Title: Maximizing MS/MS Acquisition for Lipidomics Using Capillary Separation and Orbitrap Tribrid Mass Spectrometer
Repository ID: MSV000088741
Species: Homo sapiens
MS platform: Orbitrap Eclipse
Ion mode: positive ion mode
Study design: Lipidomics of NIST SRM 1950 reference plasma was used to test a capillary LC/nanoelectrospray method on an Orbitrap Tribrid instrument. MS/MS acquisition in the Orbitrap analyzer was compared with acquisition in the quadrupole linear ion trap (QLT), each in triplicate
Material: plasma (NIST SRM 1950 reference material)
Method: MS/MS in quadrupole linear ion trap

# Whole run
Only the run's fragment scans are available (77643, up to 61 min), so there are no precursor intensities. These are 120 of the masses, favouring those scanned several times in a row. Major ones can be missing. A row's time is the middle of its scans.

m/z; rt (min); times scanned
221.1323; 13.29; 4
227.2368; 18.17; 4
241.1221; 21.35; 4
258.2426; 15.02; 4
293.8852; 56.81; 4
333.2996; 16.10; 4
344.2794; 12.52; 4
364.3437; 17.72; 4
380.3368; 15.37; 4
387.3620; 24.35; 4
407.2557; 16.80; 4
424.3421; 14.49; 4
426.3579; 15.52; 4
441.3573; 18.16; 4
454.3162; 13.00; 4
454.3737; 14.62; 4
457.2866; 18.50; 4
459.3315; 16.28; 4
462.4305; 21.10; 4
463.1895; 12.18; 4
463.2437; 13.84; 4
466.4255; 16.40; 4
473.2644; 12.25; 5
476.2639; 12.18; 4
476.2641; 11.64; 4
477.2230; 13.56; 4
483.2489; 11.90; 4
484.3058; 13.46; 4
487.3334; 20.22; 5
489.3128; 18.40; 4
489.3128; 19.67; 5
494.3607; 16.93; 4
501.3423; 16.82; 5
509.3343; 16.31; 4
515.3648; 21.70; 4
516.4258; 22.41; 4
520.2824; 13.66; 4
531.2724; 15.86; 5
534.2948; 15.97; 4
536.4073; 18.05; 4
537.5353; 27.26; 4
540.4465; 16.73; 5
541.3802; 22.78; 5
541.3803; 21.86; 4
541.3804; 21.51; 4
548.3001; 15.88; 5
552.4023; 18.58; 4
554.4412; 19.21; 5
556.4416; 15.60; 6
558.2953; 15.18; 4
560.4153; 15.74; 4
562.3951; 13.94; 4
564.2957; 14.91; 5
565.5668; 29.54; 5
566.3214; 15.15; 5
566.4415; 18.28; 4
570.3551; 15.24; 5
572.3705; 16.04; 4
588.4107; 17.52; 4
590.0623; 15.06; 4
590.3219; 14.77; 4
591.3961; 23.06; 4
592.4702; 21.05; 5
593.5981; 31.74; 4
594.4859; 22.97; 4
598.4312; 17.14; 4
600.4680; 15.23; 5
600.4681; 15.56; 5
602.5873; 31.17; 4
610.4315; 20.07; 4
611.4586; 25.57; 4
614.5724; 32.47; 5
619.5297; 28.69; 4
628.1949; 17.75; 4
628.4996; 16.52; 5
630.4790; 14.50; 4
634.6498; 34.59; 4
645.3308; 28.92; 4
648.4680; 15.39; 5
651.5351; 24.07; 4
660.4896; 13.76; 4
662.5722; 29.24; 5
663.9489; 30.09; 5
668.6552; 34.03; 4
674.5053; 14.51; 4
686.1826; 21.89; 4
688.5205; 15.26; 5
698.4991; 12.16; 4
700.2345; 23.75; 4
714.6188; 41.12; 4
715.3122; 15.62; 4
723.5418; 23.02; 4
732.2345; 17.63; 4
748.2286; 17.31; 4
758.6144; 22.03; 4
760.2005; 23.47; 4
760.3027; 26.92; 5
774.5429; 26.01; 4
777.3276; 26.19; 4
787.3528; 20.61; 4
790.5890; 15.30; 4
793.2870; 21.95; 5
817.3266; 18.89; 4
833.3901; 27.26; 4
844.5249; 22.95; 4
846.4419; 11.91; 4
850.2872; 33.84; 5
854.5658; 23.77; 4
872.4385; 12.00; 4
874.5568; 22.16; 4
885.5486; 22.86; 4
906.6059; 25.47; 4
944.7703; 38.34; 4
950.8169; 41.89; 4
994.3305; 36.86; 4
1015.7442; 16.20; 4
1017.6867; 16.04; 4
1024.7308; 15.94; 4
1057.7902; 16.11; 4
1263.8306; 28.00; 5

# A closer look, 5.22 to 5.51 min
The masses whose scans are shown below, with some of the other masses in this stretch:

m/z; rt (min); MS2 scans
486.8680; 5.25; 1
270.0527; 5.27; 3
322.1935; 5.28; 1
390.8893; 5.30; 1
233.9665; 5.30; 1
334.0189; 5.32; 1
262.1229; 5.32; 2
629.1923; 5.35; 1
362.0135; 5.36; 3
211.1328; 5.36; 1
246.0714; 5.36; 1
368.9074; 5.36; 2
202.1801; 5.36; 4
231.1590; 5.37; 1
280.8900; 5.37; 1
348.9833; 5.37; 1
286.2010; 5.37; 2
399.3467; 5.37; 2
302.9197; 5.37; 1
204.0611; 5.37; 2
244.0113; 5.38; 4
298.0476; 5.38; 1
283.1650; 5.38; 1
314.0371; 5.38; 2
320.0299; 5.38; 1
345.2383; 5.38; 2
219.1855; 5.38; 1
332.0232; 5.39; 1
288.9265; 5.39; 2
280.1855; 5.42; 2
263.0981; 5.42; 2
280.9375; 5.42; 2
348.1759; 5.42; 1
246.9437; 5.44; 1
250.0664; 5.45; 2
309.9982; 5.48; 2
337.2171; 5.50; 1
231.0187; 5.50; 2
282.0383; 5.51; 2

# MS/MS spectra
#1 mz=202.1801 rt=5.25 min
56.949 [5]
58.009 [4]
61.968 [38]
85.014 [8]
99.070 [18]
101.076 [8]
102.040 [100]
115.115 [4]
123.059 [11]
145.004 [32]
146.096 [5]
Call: Best ion formula, uncertain: C11H24NO2+.

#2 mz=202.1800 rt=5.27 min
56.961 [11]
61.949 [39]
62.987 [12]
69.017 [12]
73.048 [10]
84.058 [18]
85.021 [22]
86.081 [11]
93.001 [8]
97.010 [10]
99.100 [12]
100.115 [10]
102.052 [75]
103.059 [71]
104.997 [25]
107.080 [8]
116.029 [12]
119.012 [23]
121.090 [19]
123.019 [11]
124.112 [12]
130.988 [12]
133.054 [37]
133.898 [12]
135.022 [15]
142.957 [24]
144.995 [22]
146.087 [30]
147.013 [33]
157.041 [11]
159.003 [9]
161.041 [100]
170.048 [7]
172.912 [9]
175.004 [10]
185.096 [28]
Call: Best ion formula, uncertain: C11H24NO2+. Some main peaks are unassigned, so the spectrum may be mixed.

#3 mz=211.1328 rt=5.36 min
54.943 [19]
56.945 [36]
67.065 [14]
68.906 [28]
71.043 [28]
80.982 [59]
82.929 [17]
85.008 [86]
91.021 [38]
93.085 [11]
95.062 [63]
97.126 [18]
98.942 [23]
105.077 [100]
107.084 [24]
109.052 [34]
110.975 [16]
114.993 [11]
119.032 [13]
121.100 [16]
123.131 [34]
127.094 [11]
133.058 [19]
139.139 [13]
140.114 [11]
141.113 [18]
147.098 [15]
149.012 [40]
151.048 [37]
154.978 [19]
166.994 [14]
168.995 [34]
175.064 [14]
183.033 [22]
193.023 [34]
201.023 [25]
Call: Best ion formula, uncertain: C12H19O3+. Some main peaks are unassigned, so the spectrum may be mixed.

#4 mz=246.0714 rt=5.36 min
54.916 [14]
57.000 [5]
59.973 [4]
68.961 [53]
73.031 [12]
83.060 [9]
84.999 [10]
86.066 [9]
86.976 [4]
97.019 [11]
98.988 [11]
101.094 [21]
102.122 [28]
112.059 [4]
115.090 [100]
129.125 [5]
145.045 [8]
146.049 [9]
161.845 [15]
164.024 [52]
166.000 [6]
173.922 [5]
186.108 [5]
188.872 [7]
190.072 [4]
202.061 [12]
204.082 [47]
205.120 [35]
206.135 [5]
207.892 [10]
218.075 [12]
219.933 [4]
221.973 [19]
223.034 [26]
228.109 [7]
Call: Losses from the precursor: CO to 218.075.

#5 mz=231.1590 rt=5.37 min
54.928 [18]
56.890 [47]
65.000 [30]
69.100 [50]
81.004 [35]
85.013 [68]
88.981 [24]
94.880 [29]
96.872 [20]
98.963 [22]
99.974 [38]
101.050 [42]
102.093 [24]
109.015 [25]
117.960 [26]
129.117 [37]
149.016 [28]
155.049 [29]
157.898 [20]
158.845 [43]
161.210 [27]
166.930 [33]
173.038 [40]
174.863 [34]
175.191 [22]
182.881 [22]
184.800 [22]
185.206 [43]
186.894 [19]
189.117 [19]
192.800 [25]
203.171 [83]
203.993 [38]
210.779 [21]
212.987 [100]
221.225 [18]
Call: Best ion formula, uncertain: C12H23O4+.

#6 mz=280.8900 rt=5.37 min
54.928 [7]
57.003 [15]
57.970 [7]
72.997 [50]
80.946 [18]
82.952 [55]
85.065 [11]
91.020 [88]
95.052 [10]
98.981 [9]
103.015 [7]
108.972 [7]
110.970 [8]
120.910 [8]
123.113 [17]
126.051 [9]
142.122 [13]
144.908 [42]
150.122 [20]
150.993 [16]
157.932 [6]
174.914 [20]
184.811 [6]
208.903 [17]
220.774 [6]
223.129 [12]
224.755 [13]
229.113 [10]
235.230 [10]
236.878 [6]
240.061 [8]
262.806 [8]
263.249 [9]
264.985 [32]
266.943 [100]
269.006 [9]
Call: Unknown.

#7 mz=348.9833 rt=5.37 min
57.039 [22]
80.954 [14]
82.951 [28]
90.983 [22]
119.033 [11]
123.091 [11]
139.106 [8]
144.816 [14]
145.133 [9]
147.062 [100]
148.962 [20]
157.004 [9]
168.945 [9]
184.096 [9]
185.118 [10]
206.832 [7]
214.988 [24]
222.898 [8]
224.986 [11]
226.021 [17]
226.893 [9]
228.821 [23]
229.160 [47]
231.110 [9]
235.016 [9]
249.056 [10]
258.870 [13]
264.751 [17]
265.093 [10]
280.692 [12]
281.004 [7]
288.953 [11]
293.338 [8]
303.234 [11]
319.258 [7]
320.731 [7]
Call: No annotation.

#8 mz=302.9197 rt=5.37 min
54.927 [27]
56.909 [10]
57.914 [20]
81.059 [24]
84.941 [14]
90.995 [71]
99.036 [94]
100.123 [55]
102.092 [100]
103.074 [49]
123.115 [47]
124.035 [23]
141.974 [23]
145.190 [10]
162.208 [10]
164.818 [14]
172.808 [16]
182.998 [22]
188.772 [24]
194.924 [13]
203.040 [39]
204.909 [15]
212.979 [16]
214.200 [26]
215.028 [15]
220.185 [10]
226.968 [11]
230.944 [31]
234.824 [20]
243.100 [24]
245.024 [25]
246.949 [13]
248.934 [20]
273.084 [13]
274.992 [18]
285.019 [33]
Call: Not annotated.

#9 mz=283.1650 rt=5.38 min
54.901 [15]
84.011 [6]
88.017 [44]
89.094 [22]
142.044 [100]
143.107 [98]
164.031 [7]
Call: Best ion formula, uncertain: C14H23N2O4+. This scan alone may not settle the call. (p = 0.70).
Structure candidates for C7H11NO2 [2M+H]+, most likely first: 1-morpholin-4-ylprop-2-en-1-one, C=CC(=O)N1CCOCC1, p=0.24; not listed, p=0.76
Fragment ions: 143.107 = C8H15O2+

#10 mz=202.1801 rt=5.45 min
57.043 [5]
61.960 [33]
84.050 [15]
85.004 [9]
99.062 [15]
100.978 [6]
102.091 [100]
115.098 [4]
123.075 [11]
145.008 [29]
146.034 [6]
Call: Likely formula C11H23NO2 ([M+H]+, ion C11H24NO2+).

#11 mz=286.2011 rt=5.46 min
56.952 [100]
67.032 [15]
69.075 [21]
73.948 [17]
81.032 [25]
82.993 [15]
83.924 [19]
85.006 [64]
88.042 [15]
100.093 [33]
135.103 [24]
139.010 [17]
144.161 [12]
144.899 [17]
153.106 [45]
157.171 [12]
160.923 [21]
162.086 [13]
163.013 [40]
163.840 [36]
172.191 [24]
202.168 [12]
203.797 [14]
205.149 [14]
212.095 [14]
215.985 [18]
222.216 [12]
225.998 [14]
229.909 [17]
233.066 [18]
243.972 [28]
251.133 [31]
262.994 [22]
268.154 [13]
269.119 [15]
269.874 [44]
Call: Best ion formula, uncertain: C15H28NO4+. Some main peaks are unassigned, so the spectrum may be mixed.

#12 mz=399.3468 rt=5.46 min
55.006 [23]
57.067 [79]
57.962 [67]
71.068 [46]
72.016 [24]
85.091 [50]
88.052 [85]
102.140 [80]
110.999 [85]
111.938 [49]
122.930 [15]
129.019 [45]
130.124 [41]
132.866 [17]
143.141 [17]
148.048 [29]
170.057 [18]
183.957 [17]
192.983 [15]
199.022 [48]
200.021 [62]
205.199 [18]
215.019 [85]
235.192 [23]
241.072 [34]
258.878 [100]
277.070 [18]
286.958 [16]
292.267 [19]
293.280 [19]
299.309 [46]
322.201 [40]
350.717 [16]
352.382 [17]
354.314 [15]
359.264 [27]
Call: Best ion formula, uncertain: C24H47O4+. Some main peaks are unassigned, so the spectrum may be mixed.

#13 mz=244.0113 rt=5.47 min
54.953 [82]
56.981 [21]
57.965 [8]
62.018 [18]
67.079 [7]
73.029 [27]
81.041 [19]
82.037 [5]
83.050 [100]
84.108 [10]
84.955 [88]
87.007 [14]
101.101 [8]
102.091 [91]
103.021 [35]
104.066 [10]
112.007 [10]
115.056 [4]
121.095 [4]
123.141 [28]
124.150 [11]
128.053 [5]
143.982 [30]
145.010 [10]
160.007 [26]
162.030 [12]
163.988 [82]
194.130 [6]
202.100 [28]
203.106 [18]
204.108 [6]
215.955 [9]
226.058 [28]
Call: No annotation.

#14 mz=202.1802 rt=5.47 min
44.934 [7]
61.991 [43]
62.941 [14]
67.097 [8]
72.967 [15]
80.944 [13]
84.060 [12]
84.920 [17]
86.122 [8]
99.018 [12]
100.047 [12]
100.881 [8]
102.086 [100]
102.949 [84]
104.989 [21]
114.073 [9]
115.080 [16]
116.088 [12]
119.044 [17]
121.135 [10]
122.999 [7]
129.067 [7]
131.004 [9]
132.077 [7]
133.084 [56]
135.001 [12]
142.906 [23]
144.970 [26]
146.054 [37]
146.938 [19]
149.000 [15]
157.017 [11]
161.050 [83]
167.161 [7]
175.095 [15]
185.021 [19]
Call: Best ion formula, uncertain: C11H24NO2+. Some main peaks are unassigned, so the spectrum may be mixed.

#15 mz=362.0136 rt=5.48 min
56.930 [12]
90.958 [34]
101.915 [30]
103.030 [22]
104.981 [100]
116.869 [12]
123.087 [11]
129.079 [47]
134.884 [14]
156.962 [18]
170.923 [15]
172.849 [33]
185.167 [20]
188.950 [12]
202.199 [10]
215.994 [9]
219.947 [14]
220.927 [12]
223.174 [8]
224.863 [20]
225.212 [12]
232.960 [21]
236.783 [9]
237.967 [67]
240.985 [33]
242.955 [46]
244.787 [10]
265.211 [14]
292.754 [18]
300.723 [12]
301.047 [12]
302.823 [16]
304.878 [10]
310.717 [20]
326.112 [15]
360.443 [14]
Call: Likely inorganic or metal-containing ion. (p = 0.65)

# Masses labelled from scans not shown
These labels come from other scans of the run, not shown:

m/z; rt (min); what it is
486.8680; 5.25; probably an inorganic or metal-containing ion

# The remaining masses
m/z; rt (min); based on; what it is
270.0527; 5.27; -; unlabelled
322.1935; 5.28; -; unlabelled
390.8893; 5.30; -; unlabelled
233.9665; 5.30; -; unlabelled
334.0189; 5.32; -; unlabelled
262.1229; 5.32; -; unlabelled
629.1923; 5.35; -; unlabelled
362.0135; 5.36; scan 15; probably an inorganic or metal-containing ion
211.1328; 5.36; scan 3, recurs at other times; tentatively C12H19O3+ (the spectrum may be mixed) (perhaps background, or a peak's tail)
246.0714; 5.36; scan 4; unlabelled
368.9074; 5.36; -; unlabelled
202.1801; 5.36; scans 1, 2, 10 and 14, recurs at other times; probably C11H23NO2 [M+H]+ (perhaps background, or a peak's tail)
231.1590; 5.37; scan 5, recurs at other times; tentatively C12H23O4+ (perhaps background, or a peak's tail)
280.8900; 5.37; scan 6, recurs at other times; unlabelled (perhaps background, or a peak's tail)
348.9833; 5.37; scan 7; unlabelled
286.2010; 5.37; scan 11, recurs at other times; tentatively C15H28NO4+ (the spectrum may be mixed) (perhaps background, or a peak's tail)
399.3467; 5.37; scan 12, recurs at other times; tentatively C24H47O4+ (the spectrum may be mixed) (perhaps background, or a peak's tail)
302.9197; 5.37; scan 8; unlabelled
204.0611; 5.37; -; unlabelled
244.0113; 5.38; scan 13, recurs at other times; unlabelled (perhaps background, or a peak's tail)
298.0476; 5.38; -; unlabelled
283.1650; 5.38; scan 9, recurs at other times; tentatively C14H23N2O4+ (perhaps background, or a peak's tail)
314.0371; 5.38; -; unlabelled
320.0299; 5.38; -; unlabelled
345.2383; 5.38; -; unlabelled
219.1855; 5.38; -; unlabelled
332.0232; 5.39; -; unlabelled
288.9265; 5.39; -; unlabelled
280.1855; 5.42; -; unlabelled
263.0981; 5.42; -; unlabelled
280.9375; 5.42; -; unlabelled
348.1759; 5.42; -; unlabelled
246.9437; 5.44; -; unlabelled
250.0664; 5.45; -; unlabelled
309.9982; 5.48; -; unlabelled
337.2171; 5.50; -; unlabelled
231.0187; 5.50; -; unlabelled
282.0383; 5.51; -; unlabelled